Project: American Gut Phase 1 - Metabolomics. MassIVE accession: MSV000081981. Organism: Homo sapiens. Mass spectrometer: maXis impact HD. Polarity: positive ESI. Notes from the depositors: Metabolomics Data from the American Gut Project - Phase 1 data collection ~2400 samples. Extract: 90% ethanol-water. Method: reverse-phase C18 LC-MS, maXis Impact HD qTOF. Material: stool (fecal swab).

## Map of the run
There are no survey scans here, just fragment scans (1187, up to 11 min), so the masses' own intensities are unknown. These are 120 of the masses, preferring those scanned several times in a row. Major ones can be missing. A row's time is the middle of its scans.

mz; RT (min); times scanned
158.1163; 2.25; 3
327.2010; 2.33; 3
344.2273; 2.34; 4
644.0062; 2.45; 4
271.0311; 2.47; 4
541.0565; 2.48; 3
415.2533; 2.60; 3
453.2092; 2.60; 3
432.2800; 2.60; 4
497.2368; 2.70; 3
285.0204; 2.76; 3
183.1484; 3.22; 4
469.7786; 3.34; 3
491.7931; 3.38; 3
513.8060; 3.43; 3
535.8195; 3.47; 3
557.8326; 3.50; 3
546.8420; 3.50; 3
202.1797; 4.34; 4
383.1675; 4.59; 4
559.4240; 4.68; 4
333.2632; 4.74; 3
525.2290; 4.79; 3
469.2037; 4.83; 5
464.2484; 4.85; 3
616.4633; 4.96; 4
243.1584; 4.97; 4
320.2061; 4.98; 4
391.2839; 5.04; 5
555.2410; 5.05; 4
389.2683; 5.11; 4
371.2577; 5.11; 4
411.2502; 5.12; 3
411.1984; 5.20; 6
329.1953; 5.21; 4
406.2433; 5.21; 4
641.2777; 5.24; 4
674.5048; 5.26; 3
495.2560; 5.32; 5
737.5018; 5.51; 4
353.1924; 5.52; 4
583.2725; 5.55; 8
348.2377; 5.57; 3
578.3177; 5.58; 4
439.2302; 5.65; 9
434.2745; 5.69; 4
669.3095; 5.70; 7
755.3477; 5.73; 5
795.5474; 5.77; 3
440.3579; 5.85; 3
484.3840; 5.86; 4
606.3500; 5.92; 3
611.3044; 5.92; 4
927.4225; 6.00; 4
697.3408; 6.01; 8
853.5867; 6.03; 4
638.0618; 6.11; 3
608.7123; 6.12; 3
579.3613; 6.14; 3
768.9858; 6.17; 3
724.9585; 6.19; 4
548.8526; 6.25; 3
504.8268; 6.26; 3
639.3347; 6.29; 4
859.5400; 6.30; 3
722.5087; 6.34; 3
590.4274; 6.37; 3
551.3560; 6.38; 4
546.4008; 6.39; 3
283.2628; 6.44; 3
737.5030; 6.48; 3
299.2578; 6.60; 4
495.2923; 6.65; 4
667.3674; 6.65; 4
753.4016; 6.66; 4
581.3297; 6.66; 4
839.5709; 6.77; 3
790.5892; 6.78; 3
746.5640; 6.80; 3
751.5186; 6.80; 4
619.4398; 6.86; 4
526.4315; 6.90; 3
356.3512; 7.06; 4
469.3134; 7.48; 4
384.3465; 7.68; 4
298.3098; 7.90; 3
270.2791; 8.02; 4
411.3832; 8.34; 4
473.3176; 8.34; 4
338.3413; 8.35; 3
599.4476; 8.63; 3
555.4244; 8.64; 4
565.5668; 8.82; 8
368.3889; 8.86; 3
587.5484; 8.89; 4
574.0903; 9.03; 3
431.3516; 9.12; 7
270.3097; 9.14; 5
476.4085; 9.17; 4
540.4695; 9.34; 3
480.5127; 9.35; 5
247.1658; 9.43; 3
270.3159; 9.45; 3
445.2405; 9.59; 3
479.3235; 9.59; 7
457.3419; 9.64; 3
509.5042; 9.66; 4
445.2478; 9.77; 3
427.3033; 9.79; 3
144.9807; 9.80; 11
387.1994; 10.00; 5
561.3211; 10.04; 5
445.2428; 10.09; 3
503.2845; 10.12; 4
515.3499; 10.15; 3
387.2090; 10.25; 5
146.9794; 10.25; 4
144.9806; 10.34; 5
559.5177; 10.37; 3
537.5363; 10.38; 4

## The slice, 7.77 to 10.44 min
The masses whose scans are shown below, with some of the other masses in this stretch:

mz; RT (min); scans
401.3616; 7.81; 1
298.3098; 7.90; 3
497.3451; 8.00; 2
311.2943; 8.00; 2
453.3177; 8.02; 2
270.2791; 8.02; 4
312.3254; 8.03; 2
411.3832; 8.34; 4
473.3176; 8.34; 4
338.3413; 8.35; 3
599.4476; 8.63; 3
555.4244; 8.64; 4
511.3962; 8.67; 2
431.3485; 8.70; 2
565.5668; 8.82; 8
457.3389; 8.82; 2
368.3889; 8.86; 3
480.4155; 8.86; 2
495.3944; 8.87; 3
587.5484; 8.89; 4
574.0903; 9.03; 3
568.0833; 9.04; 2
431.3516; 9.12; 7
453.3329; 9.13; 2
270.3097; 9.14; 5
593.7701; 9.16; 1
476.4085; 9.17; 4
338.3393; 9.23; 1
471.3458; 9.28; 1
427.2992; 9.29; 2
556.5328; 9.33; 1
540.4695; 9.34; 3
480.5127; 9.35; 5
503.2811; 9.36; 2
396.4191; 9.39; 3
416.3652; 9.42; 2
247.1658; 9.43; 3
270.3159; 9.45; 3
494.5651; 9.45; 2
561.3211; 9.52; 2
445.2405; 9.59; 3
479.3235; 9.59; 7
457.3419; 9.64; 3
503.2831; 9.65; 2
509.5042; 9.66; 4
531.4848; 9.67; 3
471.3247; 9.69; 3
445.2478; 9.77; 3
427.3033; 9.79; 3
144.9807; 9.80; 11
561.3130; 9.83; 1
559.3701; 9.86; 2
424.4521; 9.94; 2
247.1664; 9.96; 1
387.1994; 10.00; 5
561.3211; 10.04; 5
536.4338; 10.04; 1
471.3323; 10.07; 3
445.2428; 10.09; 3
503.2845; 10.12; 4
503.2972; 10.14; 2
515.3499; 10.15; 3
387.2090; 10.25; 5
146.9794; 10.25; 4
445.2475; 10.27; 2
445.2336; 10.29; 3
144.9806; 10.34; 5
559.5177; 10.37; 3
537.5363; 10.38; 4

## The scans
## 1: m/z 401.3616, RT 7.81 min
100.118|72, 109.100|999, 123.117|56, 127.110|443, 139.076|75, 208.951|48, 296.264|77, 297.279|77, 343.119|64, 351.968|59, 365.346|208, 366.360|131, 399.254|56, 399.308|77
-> The ion is C24H49O4+. Another ion of the same compound would help confirm this.

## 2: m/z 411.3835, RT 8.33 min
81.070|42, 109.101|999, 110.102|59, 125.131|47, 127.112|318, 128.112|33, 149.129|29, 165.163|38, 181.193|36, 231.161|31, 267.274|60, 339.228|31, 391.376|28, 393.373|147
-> Assigned product ions: 127.112 C8H15O+, 109.101 C8H13+. The ion is C26H51O3+. Class: Fatty Acyls.

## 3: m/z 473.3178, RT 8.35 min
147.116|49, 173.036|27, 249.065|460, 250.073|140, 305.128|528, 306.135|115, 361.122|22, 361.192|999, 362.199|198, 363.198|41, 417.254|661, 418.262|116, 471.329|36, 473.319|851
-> Assigned product ions: 417.254 C25H38O3P+, 361.192 C21H30O3P+, 305.128 C17H22O3P+, 249.065 C13H14O3P+. C29H46O3P+; most likely C29H45O3P as [M+H]+. No structure assigned.
Chance of each structure for C29H45O3P [M+H]+: CC(C)(C)c1ccc(OP(C)(=O)Oc2ccc(C(C)(C)C)cc2C(C)(C)C)c(C(C)(C)C)c1, p=0.25 | bis(2,4-ditert-butylphenyl) methyl phosphite, COP(Oc1ccc(C(C)(C)C)cc1C(C)(C)C)Oc1ccc(C(C)(C)C)cc1C(C)(C)C, p=0.14 | Cc1cc(C(C)(C)C)c(OP(O)Oc2ccc(C(C)(C)C)cc2C(C)(C)C)c(C(C)(C)C)c1, p=0.11 | none of these, p=0.50

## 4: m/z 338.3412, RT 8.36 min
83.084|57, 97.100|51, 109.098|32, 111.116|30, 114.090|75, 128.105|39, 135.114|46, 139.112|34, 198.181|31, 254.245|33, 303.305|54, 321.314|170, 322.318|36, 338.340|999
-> Assigned ions: 321.314 C22H41O+, 303.305 C22H39+, 97.100 C7H13+, 83.084 C6H11+. C22H44NO+; most likely C22H43NO as [M+H]+. No structure assigned. Class: Fatty Acyls.

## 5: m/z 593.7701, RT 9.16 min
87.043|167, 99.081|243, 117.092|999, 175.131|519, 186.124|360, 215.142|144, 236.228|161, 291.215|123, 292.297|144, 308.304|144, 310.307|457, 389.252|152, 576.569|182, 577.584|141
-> Fragments with one fitting formula: 117.092 C6H13O2+, 99.081 C6H11O+.

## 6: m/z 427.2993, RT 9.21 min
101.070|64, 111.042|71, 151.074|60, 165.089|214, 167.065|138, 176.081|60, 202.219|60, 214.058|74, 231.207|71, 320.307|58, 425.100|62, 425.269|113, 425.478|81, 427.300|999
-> Fragments with one fitting formula: 101.070 C4H9N2O+.

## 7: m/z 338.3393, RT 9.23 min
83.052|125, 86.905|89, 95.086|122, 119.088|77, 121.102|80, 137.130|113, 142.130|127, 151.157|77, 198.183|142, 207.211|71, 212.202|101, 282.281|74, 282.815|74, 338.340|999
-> Best ion formula, uncertain: C22H44NO+. This scan alone may not settle the call.

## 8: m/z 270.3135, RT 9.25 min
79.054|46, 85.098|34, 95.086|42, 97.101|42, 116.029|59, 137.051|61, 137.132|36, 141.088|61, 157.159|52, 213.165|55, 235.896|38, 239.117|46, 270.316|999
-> Best ion formula, uncertain: C18H40N+. This scan alone may not settle the call.

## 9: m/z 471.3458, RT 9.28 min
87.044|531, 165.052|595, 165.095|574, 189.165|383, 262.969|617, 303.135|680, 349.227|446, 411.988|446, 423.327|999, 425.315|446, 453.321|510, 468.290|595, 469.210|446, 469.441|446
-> Best ion formula, uncertain: C30H47O4+. This scan alone may not settle the call.

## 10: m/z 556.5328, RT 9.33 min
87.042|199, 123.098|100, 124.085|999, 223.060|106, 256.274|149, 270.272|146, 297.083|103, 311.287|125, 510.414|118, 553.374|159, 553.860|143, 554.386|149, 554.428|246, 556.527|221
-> Best ion formula, uncertain: C34H70NO4+. This scan alone may not settle the call. Some main peaks are unassigned, so the spectrum may be mixed.

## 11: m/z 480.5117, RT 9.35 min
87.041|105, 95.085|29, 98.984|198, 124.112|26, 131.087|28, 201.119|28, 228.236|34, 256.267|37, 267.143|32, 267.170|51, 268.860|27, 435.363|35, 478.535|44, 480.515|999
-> Best ion formula, uncertain: C32H66NO+. This scan alone may not settle the call.

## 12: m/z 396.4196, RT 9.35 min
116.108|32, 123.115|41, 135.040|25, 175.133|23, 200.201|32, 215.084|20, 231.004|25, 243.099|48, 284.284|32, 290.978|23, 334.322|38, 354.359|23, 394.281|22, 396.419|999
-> Best ion formula, uncertain: C26H54NO+. This scan alone may not settle the call.

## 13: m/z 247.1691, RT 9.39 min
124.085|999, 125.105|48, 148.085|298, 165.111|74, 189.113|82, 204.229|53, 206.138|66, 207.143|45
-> Best ion formula, uncertain: C16H23O2+. This scan alone may not settle the call. Some main peaks are unassigned, so the spectrum may be mixed.

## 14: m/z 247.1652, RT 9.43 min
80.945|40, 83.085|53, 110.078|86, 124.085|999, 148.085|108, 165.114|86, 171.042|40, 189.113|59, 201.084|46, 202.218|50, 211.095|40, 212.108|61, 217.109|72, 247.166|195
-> Best ion formula, uncertain: C12H19N6+. This scan alone may not settle the call. Some main peaks are unassigned, so the spectrum may be mixed.

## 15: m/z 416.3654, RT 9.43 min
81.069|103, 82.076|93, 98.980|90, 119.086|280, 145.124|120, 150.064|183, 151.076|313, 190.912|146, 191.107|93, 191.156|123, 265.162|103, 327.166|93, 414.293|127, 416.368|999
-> Fragments with one fitting formula: 119.086 C9H11+, 81.069 C6H9+.

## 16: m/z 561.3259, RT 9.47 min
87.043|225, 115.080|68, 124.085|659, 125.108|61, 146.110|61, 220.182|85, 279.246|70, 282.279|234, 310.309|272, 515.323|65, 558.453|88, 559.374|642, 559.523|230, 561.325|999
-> Fragments with one fitting formula: 125.108 C7H13N2+, 87.043 C4H7O2+.

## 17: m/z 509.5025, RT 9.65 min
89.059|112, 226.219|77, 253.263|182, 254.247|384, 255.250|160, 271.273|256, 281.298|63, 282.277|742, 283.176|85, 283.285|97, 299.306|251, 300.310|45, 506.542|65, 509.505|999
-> Fragments: 282.277 C18H36NO+, 271.273 C16H35N2O+, 254.247 C16H32NO+. [M+H]+ of C32H64N2O2; probably N-[2-(tetradecanoylamino)ethyl]hexadecanamide, CCCCCCCCCCCCCCCC(=O)NCCNC(=O)CCCCCCCCCCCCC or a near isomer.

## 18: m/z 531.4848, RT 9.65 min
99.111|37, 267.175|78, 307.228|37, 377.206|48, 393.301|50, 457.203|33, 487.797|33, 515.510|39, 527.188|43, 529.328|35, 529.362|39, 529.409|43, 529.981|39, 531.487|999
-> Comes out with scan 17, and together they fit one molecule, C32H64N2O2, as [M+H]+ there and [M+Na]+ here. So this ion is probably C32H64N2NaO2+.

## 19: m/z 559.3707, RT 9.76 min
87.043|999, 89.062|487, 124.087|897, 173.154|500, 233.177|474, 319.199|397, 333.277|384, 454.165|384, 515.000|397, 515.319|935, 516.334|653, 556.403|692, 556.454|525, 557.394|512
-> Fragments with one fitting formula: 173.154 C10H21O2+.

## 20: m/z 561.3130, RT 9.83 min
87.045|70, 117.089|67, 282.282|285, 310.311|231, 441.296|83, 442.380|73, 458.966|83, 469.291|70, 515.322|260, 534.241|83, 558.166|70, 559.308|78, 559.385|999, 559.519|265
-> Fragments with one fitting formula: 87.045 C4H7O2+.

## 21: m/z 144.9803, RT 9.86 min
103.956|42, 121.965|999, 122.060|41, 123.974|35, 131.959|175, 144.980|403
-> Likely inorganic or metal-containing ion.

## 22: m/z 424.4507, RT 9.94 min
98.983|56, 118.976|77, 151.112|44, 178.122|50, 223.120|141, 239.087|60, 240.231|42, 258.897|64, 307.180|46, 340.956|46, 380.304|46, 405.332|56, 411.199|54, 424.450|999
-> Best ion formula, uncertain: C28H58NO+. This scan alone may not settle the call.

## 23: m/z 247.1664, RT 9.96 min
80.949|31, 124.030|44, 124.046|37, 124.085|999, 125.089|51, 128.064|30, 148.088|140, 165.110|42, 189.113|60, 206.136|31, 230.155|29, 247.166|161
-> Best ion formula, uncertain: C12H19N6+. This scan alone may not settle the call. Some main peaks are unassigned, so the spectrum may be mixed.

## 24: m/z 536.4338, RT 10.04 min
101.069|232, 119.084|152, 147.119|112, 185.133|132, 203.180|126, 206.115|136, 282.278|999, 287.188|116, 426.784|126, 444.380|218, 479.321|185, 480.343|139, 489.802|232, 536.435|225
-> Not annotated.

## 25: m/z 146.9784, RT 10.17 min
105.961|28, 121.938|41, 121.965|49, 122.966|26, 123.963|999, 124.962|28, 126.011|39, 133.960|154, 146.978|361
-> Likely inorganic or metal-containing ion.

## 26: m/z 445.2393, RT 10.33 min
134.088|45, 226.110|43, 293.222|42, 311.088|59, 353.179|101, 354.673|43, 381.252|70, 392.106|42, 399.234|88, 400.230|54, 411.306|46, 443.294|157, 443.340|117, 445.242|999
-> Best ion formula, uncertain: C27H30FN4O+. This scan alone may not settle the call.

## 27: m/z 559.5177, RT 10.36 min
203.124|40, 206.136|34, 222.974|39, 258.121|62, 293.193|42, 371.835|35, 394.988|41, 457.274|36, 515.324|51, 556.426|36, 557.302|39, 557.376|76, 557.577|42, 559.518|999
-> Best ion formula, uncertain: C34H68N2NaO2+. Another ion of the same compound would help confirm this.

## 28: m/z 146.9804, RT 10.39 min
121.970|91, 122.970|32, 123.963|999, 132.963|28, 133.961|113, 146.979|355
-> Likely inorganic or metal-containing ion.

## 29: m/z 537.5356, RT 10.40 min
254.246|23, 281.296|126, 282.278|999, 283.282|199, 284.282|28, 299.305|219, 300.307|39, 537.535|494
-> Assigned product ions: 299.305 C18H39N2O+, 282.278 C18H36NO+, 281.296 C18H37N2+. Tentatively N-[2-(hexadecanoylamino)ethyl]hexadecanamide, CCCCCCCCCCCCCCCC(=O)NCCNC(=O)CCCCCCCCCCCCCCC or a related isomer (C34H68N2O2, [M+H]+).

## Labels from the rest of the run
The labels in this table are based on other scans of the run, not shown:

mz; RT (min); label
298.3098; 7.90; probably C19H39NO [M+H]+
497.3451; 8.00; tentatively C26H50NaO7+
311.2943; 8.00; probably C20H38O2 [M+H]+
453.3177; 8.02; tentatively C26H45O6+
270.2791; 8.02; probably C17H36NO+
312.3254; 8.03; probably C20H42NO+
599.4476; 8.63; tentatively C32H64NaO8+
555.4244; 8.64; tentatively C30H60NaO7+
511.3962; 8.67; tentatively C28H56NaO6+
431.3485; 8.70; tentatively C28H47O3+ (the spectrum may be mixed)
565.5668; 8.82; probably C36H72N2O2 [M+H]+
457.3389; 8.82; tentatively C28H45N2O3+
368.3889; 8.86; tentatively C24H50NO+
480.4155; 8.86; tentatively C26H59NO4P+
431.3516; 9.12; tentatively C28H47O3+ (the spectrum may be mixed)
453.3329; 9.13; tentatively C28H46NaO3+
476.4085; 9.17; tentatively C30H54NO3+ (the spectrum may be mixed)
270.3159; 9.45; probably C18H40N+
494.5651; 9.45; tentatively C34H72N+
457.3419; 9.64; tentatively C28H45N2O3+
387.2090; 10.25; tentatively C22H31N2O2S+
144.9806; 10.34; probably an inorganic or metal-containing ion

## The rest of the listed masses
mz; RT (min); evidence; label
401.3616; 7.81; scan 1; probably C24H49O4+
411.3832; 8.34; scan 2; C26H51O3+
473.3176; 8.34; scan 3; probably C29H45O3P [M+H]+
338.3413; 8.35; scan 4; probably C22H43NO [M+H]+
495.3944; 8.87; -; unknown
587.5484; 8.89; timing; probably [M+Na]+ of the molecule that gives 565.5668 (C36H72N2O2)
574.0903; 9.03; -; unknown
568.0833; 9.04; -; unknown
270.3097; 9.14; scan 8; tentatively C18H40N+
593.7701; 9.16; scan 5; unknown
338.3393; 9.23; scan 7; tentatively C22H44NO+
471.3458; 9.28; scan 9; tentatively C30H47O4+
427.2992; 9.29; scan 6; unknown
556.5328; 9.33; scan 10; tentatively C34H70NO4+ (the spectrum may be mixed)
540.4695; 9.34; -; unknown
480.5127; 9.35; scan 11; tentatively C32H66NO+
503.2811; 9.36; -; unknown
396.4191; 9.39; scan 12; tentatively C26H54NO+
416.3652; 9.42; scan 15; unknown
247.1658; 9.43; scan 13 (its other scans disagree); tentatively C16H23O2+ (the spectrum may be mixed)
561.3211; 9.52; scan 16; unknown
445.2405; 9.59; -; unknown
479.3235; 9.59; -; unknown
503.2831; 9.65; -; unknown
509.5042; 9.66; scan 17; likely N-[2-(tetradecanoylamino)ethyl]hexadecanamide or an isomer, C32H64N2O2 [M+H]+, usually a lab contaminant
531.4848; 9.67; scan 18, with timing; probably [M+Na]+ of the molecule that gives 509.5042 (C32H64N2O2), usually a lab contaminant
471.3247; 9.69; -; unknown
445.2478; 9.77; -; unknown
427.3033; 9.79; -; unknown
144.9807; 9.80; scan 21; probably an inorganic or metal-containing ion
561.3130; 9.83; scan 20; unknown
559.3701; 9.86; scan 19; unknown
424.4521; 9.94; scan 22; tentatively C28H58NO+
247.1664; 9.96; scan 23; tentatively C12H19N6+ (the spectrum may be mixed)
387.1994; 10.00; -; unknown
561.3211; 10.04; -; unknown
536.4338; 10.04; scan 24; unknown
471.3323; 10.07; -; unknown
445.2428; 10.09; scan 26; tentatively C27H30FN4O+
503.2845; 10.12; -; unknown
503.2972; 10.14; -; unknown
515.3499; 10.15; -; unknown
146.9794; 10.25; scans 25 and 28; probably an inorganic or metal-containing ion
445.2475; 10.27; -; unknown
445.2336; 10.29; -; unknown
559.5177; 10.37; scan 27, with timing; probably [M+Na]+ of the molecule that gives 537.5363 (tentatively N-[2-(hexadecanoylamino)ethyl]hexadecanamide or an isomer), usually a lab contaminant
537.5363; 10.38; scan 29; tentatively N-[2-(hexadecanoylamino)ethyl]hexadecanamide or an isomer, C34H68N2O2 [M+H]+, usually a lab contaminant

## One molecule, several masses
- At 8.82 min, 2 masses probably come from one molecule, C36H72N2O2: 565.5668 [M+H]+ and 587.5484 [M+Na]+.
- At 9.66 min, 2 masses probably come from one molecule, likely N-[2-(tetradecanoylamino)ethyl]hexadecanamide or an isomer (C32H64N2O2), usually a lab contaminant: 509.5042 [M+H]+ and 531.4848 [M+Na]+.
- At 10.38 min, 2 masses probably come from one molecule, tentatively N-[2-(hexadecanoylamino)ethyl]hexadecanamide or an isomer (C34H68N2O2), usually a lab contaminant: 537.5363 [M+H]+ and 559.5177 [M+Na]+.